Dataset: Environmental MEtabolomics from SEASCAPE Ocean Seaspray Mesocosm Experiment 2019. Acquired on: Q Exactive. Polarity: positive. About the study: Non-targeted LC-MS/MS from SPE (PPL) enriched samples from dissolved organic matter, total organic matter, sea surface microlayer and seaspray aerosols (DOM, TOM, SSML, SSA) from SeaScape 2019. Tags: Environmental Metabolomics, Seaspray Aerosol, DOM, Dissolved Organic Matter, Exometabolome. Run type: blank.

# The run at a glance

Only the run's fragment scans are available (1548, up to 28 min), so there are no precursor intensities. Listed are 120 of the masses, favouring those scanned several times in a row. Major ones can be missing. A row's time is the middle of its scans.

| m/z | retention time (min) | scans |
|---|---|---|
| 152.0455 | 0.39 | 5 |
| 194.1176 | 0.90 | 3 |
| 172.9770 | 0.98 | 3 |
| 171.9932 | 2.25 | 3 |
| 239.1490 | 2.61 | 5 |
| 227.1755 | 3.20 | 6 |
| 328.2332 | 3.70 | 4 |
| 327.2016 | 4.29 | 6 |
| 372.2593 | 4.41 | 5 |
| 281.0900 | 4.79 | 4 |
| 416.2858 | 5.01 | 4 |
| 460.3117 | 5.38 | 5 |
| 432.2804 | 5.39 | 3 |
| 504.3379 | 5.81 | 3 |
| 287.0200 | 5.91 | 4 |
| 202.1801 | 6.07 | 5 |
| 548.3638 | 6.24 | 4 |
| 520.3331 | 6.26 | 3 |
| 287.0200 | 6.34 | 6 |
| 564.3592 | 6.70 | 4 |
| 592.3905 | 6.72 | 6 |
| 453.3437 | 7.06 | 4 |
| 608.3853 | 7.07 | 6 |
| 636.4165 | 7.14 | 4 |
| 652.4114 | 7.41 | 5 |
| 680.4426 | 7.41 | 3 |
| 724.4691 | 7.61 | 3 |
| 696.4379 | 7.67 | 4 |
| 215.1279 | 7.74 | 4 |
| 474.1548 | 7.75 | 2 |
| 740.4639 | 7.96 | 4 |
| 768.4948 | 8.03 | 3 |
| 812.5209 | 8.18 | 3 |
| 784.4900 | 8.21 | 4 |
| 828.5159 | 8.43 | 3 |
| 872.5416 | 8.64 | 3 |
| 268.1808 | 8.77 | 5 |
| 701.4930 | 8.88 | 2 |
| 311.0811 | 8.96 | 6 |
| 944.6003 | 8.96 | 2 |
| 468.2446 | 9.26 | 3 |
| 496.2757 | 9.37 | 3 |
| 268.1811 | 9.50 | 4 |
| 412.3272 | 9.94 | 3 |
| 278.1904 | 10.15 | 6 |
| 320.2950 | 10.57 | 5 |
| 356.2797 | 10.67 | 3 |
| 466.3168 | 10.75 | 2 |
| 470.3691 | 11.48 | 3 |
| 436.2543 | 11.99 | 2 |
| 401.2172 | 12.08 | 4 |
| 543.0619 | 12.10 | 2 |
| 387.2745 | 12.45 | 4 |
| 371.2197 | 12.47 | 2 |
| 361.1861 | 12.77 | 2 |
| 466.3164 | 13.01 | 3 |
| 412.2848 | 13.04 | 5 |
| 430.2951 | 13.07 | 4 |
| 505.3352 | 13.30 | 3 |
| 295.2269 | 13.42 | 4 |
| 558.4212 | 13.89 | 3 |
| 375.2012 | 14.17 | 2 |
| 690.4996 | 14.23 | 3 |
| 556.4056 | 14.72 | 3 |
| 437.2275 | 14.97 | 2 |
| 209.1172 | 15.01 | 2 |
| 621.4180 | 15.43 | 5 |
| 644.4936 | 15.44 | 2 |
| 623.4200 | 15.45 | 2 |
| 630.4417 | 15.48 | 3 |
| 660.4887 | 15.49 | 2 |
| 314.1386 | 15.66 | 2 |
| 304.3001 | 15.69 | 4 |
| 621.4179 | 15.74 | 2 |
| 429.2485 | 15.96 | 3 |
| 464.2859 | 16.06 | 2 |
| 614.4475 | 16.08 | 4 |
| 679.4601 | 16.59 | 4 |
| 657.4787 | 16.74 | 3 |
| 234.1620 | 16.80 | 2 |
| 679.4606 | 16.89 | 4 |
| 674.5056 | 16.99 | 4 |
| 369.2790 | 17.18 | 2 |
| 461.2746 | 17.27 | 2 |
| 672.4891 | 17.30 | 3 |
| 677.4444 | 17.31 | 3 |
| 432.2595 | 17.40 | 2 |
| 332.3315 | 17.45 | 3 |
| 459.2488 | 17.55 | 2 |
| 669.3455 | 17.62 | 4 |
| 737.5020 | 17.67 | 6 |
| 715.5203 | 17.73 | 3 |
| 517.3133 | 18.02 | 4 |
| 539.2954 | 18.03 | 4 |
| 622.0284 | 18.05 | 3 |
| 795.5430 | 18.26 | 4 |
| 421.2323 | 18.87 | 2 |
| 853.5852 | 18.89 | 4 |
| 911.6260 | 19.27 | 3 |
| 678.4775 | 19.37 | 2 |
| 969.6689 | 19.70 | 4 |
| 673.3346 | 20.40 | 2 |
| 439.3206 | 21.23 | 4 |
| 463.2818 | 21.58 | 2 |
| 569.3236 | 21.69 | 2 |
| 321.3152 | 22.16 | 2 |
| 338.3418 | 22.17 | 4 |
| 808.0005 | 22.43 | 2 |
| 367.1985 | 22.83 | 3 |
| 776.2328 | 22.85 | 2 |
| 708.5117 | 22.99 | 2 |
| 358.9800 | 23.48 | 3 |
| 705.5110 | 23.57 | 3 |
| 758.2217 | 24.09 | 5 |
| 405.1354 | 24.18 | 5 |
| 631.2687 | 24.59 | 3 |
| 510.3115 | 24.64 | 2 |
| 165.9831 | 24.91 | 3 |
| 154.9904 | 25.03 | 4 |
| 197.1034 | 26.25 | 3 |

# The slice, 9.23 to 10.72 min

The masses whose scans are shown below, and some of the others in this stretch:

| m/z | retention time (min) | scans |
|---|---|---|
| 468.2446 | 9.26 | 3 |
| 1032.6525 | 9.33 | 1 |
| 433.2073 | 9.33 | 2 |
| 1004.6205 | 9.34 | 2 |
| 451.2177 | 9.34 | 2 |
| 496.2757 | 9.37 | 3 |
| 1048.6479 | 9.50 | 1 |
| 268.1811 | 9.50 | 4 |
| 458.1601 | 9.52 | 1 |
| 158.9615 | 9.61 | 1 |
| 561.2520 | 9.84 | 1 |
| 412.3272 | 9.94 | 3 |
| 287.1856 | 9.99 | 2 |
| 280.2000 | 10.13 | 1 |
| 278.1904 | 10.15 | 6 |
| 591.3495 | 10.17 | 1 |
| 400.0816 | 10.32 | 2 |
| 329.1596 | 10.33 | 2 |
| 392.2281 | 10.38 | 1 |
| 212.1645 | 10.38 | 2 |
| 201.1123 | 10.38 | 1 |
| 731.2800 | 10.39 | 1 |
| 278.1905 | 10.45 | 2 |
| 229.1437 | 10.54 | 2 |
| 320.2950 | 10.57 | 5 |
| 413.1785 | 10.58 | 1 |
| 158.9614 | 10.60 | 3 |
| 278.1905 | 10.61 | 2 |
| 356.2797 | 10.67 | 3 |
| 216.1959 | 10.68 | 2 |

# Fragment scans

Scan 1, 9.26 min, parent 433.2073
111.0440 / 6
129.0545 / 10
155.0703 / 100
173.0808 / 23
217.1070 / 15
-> [M+H]+ of C20H32O10; a weak lead is 1,4,7,14,17,20-hexaoxacyclohexacosane-8,13,21,26-tetrone, O=C1CCCCC(=O)OCCOCCOC(=O)CCCCC(=O)OCCOCCO1 or something close to it. Confidence 0.52. Likely class: Carboxylic acids and derivatives.
Candidates for C20H32O10 [M+H]+, with the chance of each: 1,4,7,14,17,20-hexaoxacyclohexacosane-8,13,21,26-tetrone, O=C1CCCCC(=O)OCCOCCOC(=O)CCCCC(=O)OCCOCCO1 39%; other 61%
Fragment ions: m/z 111.0440 C6H7O2+; m/z 129.0545 C6H9O3+; m/z 155.0703 C8H11O3+; m/z 173.0808 C8H13O4+; m/z 217.1070 C10H17O5+

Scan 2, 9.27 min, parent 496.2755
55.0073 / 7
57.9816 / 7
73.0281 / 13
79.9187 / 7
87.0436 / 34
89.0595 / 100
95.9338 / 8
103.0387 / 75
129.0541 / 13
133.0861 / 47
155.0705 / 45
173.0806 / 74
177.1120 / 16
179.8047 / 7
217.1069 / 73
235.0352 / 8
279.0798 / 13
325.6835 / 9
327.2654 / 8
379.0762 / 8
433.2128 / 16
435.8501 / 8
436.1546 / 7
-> C22H42NO11+; most likely C22H38O11 as [M+NH4]+. No structure assigned. Confidence 0.81.
Fragment ions: m/z 73.0281 C3H5O2+; m/z 87.0436 C4H7O2+; m/z 89.0595 C4H9O2+; m/z 103.0387 C4H7O3+; m/z 129.0541 C6H9O3+; m/z 133.0861 C6H13O3+; m/z 155.0705 C8H11O3+; m/z 173.0806 C8H13O4+; m/z 177.1120 C8H17O4+; m/z 217.1069 C10H17O5+

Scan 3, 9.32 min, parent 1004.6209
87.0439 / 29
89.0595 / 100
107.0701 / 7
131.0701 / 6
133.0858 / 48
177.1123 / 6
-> Likely OCCOCCOCCOCCOCCOCCOCCOCCOCCOCCOCCOCCOCCOCCOCCOCCOCCOCCOCCOCCOCCOCCO (C44H90O23, [M+NH4]+). Confidence 0.74. Likely class: Organooxygen compounds.
Candidates for C44H90O23 [M+NH4]+, with the chance of each: OCCOCCOCCOCCOCCOCCOCCOCCOCCOCCOCCOCCOCCOCCOCCOCCOCCOCCOCCOCCOCCOCCO 74%; other 26%
Fragment ions: m/z 87.0439 C4H7O2+; m/z 89.0595 C4H9O2+ from *CCOCCO; m/z 107.0701 C4H11O3+ from *OCCOCCO; m/z 131.0701 C6H11O3+; m/z 133.0858 C6H13O3+ from *CCOCCOCCO; m/z 177.1123 C8H17O4+ from *CCOCCOCCOCCO

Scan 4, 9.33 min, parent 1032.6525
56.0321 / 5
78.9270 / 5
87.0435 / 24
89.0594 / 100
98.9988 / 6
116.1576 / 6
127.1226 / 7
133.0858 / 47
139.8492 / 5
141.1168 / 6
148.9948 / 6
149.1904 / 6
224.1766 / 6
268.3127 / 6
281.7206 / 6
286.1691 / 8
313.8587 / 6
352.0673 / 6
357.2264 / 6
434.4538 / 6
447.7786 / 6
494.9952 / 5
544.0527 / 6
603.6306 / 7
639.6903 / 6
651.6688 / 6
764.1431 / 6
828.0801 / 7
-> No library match. No formula scored well. By mass alone: 133.0858 C6H13O3+, 127.1226 C7H15N2+, 89.0594 C4H9O2+, 87.0435 C4H7O2+.

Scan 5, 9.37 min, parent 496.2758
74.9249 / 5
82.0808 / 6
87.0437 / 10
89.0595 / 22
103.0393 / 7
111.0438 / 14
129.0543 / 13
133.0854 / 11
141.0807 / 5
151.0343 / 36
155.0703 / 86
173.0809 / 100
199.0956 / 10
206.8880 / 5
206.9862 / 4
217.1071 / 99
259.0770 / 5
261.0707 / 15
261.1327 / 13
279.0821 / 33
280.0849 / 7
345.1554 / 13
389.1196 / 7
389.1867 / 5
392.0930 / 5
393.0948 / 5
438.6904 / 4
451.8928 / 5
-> C22H42NO11+; most likely C22H38O11 as [M+NH4]+. No structure assigned. Confidence 0.80.
Fragment ions: m/z 87.0437 C4H7O2+; m/z 89.0595 C4H9O2+; m/z 103.0393 C4H7O3+; m/z 111.0438 C6H7O2+; m/z 129.0543 C6H9O3+; m/z 133.0854 C6H13O3+; m/z 155.0703 C8H11O3+; m/z 173.0809 C8H13O4+; m/z 199.0956 C10H15O4+; m/z 217.1071 C10H17O5+; m/z 261.1327 C12H21O6+

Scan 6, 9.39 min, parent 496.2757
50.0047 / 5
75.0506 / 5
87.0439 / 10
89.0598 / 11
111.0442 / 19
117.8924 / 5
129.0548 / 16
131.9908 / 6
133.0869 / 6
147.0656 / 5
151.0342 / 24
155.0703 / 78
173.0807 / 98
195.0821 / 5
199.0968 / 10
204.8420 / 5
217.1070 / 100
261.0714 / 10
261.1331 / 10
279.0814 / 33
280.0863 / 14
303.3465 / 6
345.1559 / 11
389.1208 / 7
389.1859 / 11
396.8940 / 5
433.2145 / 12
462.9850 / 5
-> C22H42NO11+; most likely C22H38O11 as [M+NH4]+. No structure assigned. Confidence 0.80.
Fragment ions: m/z 87.0439 C4H7O2+; m/z 89.0598 C4H9O2+; m/z 111.0442 C6H7O2+; m/z 129.0548 C6H9O3+; m/z 147.0656 C6H11O4+; m/z 155.0703 C8H11O3+; m/z 173.0807 C8H13O4+; m/z 199.0968 C10H15O4+; m/z 217.1070 C10H17O5+; m/z 261.1331 C12H21O6+

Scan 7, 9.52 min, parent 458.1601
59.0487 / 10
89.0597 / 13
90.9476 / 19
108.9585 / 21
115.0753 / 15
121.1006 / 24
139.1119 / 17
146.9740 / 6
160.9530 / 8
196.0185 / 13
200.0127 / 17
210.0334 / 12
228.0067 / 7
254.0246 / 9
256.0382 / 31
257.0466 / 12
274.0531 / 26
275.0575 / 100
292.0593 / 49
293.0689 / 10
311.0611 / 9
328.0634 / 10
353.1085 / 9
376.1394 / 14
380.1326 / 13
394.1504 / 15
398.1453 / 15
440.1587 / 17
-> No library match. Formula candidates: C19H28N3O8S+, score 0.14. By mass alone: 139.1119 C9H15O+, 121.1006 C9H13+, 115.0753 C6H11O2+, 89.0597 C4H9O2+, 59.0487 C3H7O+.

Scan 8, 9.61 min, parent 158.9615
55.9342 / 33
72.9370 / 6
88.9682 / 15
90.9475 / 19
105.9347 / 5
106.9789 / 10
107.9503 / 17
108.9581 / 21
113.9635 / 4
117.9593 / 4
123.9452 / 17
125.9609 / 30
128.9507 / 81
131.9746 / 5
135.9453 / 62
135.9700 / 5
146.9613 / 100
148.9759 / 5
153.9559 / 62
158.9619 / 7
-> Likely salt cluster ion. Confidence 0.80.

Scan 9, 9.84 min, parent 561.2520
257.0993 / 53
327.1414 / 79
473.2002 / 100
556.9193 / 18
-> Ion formula probably C24H42NaO13+. A better scan would help confirm this. Confidence 0.72.
Fragment ions: m/z 257.0993 C10H18NaO6+; m/z 327.1414 C14H24NaO7+

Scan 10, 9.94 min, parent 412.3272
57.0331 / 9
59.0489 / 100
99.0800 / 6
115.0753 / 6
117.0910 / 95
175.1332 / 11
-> C20H46NO7+; most likely C20H42O7 as [M+NH4]+. No structure assigned. Confidence 0.98. Likely class: Organooxygen compounds.
Candidates for C20H42O7 [M+NH4]+, with the chance of each: CCOC(C)COC(C)COC(C)COC(C)COC(C)COC(C)CO 24%; CCOCC(C)OCC(C)OCC(C)OCC(C)OCC(C)OCC(C)O 20%; other 56%
Fragment ions: m/z 57.0331 C3H5O+; m/z 59.0489 C3H7O+; m/z 99.0800 C6H11O+; m/z 115.0753 C6H11O2+; m/z 117.0910 C6H13O2+; m/z 175.1332 C9H19O3+

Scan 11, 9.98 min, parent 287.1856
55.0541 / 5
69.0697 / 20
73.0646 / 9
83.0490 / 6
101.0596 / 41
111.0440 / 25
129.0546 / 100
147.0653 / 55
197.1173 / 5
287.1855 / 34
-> Composition C15H27O5+; not identified further. Confidence 0.99.
Fragment ions: m/z 55.0541 C4H7+; m/z 69.0697 C5H9+; m/z 73.0646 C4H9O+; m/z 83.0490 C5H7O+; m/z 101.0596 C5H9O2+; m/z 111.0440 C6H7O2+; m/z 129.0546 C6H9O3+; m/z 147.0653 C6H11O4+; m/z 197.1173 C11H17O3+; m/z 287.1855 C15H27O5+ (precursor)

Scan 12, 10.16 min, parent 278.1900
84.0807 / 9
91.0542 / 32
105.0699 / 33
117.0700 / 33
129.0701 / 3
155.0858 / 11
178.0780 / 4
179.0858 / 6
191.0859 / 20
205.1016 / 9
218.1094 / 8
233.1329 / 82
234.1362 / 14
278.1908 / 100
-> Neutral formula C20H23N ([M+H]+); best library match Amitriptyline, SMILES CN(C)CCC=C1c2ccccc2CCc2ccccc21. Class: Benzenoids / Dibenzocycloheptenes.
Fragment ions: m/z 84.0807 C5H10N+; m/z 91.0542 C7H7+ benzyl/tropylium; m/z 105.0699 C8H9+; m/z 117.0700 C9H9+; m/z 129.0701 C10H9+; m/z 155.0858 C12H11+; m/z 179.0858 C14H11+; m/z 191.0859 C15H11+; m/z 205.1016 C16H13+ from *C=C1c2ccccc2CCc2ccccc21; m/z 233.1329 C18H17+; m/z 278.1908 C20H24N+ (precursor)

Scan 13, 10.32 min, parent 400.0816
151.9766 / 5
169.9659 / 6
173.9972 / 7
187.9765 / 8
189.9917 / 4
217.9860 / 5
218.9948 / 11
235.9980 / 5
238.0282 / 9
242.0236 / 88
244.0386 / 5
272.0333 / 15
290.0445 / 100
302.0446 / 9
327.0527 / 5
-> Probably not a sample metabolite as such: iron adduct ion, FeC16H24O8+. Confidence 0.92.

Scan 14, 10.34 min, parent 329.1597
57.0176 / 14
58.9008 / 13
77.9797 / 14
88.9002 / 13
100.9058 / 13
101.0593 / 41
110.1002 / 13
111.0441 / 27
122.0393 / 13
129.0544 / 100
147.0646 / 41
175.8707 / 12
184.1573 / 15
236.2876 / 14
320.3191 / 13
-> C16H25O7+; most likely C16H24O7 as [M+H]+. No structure assigned. Confidence 0.77.
Fragment ions: m/z 101.0593 C5H9O2+; m/z 111.0441 C6H7O2+; m/z 129.0544 C6H9O3+; m/z 147.0646 C6H11O4+

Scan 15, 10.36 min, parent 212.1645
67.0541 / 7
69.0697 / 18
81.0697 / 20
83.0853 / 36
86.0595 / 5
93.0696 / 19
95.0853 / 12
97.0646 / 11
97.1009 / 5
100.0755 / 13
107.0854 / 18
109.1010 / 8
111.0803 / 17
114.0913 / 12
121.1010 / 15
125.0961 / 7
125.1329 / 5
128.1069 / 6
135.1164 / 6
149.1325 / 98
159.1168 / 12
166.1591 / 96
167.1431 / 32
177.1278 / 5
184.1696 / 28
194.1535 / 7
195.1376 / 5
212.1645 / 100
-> Composition C12H22NO2+; not identified further. Confidence 1.00.
Candidates, with the chance of each: azacyclotridecane-2,13-dione, O=C1CCCCCCCCCCC(=O)N1 as [M+H]+ 16%; 12-amino-12-oxododecanoic acid, NC(=O)CCCCCCCCCCC(=O)O as [M+H-H2O]+ (in silico) 9%; other 75%
Fragment ions: m/z 67.0541 C5H7+; m/z 69.0697 C5H9+; m/z 81.0697 C6H9+; m/z 83.0853 C6H11+; m/z 86.0595 C4H8NO+; m/z 93.0696 C7H9+; m/z 95.0853 C7H11+; m/z 97.0646 C6H9O+; m/z 97.1009 C7H13+; m/z 100.0755 C5H10NO+; m/z 107.0854 C8H11+; m/z 109.1010 C8H13+; m/z 111.0803 C7H11O+; m/z 114.0913 C6H12NO+; m/z 121.1010 C9H13+; m/z 125.0961 C8H13O+; m/z 125.1329 C9H17+; m/z 128.1069 C7H14NO+; m/z 135.1164 C10H15+; m/z 149.1325 C11H17+; m/z 159.1168 C12H15+; m/z 166.1591 C11H20N+; m/z 167.1431 C11H19O+; m/z 177.1278 C12H17O+; m/z 184.1696 C11H22NO+; m/z 194.1535 C12H20NO+; m/z 195.1376 C12H19O2+; m/z 212.1645 C12H22NO2+ (precursor)

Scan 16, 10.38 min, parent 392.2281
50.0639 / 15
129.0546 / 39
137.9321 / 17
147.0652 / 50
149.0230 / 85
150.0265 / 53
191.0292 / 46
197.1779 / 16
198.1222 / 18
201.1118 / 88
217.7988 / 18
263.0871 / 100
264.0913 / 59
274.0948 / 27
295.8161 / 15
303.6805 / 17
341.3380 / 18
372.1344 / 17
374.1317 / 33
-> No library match. No formula scored well. By mass alone: 147.0652 C6H11O4+, 129.0546 C6H9O3+.

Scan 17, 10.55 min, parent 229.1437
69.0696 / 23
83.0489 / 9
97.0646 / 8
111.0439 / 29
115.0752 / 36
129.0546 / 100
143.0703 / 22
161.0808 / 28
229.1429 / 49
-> Composition C12H21O4+; not identified further. Confidence 0.99.
Candidates for C12H20O4 [M+H]+, with the chance of each: 1,7-dioxacyclotetradecane-8,14-dione, O=C1CCCCCC(=O)OCCCCCO1 8%; C=CCCCOC(=O)CCCCCC(=O)O (in silico) 4%; other 88%
Fragment ions: m/z 69.0696 C5H9+; m/z 83.0489 C5H7O+; m/z 97.0646 C6H9O+; m/z 111.0439 C6H7O2+; m/z 115.0752 C6H11O2+; m/z 129.0546 C6H9O3+; m/z 143.0703 C7H11O3+; m/z 161.0808 C7H13O4+; m/z 229.1429 C12H21O4+ (precursor)

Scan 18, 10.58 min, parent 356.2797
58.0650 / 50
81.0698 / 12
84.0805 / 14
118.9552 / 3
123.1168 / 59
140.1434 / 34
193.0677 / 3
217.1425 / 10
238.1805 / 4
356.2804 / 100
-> C20H38NO4+; most likely C20H37NO4 as [M+H]+. No structure assigned. Confidence 0.96. Likely class: Fatty Acyls.
Candidates for C20H37NO4 [M+H]+, with the chance of each: COC(=O)CCCCCCCCC(=O)OC1CC(C)(C)NC(C)(C)C1 (in silico) 11%; CCC(C)(CC(C)(C)C(=O)OC)C(=O)OC1CC(C)(C)NC(C)(C)C1 3%; other 86%
Fragment ions: m/z 58.0650 C3H8N+; m/z 81.0698 C6H9+; m/z 84.0805 C5H10N+; m/z 123.1168 C9H15+; m/z 140.1434 C9H18N+; m/z 217.1425 C11H21O4+; m/z 238.1805 C14H24NO2+; m/z 356.2804 C20H38NO4+ (precursor)

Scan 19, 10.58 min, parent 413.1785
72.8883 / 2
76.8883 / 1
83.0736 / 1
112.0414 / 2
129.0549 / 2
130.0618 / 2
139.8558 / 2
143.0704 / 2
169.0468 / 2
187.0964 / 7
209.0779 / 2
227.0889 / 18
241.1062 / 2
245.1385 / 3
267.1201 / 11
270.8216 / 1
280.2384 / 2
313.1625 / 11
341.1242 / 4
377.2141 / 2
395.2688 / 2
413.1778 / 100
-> Ion formula probably C18H30NaO9+. Confidence 0.71.
Fragment ions: m/z 129.0549 C6H9O3+; m/z 143.0704 C7H11O3+; m/z 169.0468 C6H10NaO4+; m/z 187.0964 C9H15O4+; m/z 209.0779 C9H14NaO4+; m/z 227.0889 C9H16NaO5+; m/z 241.1062 C12H17O5+; m/z 245.1385 C12H21O5+; m/z 267.1201 C12H20NaO5+; m/z 313.1625 C14H26NaO6+; m/z 413.1778 C18H30NaO9+ (precursor)

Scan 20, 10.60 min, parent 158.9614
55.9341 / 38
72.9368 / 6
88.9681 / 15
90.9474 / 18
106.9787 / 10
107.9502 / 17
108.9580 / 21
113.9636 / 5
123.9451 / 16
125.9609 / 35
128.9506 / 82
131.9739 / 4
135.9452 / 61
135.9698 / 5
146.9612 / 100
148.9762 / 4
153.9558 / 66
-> Likely salt cluster ion. Confidence 0.80.

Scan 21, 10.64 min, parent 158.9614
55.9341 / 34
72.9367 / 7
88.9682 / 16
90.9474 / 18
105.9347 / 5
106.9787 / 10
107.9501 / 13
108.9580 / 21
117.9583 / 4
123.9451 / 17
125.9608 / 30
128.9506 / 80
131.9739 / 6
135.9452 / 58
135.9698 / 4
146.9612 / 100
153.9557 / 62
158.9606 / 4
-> Likely salt cluster ion. Confidence 0.80.

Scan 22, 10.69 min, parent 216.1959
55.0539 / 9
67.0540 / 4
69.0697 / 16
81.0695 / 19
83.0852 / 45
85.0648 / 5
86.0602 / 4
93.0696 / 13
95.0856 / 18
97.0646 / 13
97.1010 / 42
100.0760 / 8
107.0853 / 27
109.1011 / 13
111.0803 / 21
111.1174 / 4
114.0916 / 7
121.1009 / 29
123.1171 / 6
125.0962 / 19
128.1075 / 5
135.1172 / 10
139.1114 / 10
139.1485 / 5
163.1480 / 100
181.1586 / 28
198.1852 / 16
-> Composition C12H26NO2+; not identified further. Confidence 1.00.
Fragment ions: m/z 55.0539 C4H7+; m/z 67.0540 C5H7+; m/z 69.0697 C5H9+; m/z 81.0695 C6H9+; m/z 83.0852 C6H11+; m/z 85.0648 C5H9O+; m/z 86.0602 C4H8NO+; m/z 93.0696 C7H9+; m/z 95.0856 C7H11+; m/z 97.0646 C6H9O+; m/z 97.1010 C7H13+; m/z 100.0760 C5H10NO+; m/z 107.0853 C8H11+; m/z 109.1011 C8H13+; m/z 111.0803 C7H11O+; m/z 111.1174 C8H15+; m/z 114.0916 C6H12NO+; m/z 121.1009 C9H13+; m/z 123.1171 C9H15+; m/z 128.1075 C7H14NO+; m/z 135.1172 C10H15+; m/z 139.1114 C9H15O+; m/z 139.1485 C10H19+; m/z 163.1480 C12H19+; m/z 181.1586 C12H21O+; m/z 198.1852 C12H24NO+

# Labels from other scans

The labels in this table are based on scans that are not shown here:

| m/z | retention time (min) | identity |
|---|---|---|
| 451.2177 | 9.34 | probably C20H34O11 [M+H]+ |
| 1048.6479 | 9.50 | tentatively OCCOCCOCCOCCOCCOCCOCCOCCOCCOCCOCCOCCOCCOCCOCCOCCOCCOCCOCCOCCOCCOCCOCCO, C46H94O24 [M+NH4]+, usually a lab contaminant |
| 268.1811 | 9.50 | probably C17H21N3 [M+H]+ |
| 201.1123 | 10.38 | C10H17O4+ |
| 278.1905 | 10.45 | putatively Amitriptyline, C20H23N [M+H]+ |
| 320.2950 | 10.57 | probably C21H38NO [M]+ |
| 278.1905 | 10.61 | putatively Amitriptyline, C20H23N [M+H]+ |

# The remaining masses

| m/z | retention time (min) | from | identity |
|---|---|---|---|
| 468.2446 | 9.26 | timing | probably [M+NH4]+ of the molecule that gives 451.2177 (C20H34O11) |
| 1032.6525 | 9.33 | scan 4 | no label |
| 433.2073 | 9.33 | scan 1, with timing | tentatively 1,4,7,14,17,20-hexaoxacyclohexacosane-8,13,21,26-tetrone or an isomer, C20H32O10 [M+H]+, usually a lab contaminant, though it may just be [M+H-H2O]+ of the molecule that gives 451.2177 (C20H34O11) |
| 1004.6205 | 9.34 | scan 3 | likely OCCOCCOCCOCCOCCOCCOCCOCCOCCOCCOCCOCCOCCOCCOCCOCCOCCOCCOCCOCCOCCOCCO, C44H90O23 [M+NH4]+, usually a lab contaminant |
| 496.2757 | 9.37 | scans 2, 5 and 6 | probably C22H38O11 [M+NH4]+ |
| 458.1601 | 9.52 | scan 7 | no label |
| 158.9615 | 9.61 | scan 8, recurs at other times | probably a salt cluster ion (perhaps background, or a peak's tail) |
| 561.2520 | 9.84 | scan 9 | tentatively C24H42NaO13+ |
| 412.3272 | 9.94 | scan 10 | probably C20H42O7 [M+NH4]+ |
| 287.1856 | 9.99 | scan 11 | C15H27O5+ |
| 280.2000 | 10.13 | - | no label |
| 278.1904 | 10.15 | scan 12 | putatively Amitriptyline, C20H23N [M+H]+ |
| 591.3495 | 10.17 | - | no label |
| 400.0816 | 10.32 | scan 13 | probably an iron adduct ion |
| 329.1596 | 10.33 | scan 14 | probably C16H24O7 [M+H]+ |
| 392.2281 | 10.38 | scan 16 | no label |
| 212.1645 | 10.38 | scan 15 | C12H22NO2+ |
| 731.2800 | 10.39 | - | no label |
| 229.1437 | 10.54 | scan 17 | C12H21O4+ |
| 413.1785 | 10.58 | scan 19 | tentatively C18H30NaO9+ |
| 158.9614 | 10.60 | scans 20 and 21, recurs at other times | probably a salt cluster ion (perhaps background, or a peak's tail) |
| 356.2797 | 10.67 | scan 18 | probably C20H37NO4 [M+H]+ |
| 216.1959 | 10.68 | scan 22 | C12H26NO2+ |

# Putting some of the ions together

- At 9.34 min, 2 masses probably come from one molecule, C20H34O11: 451.2177 [M+H]+ and 468.2446 [M+NH4]+.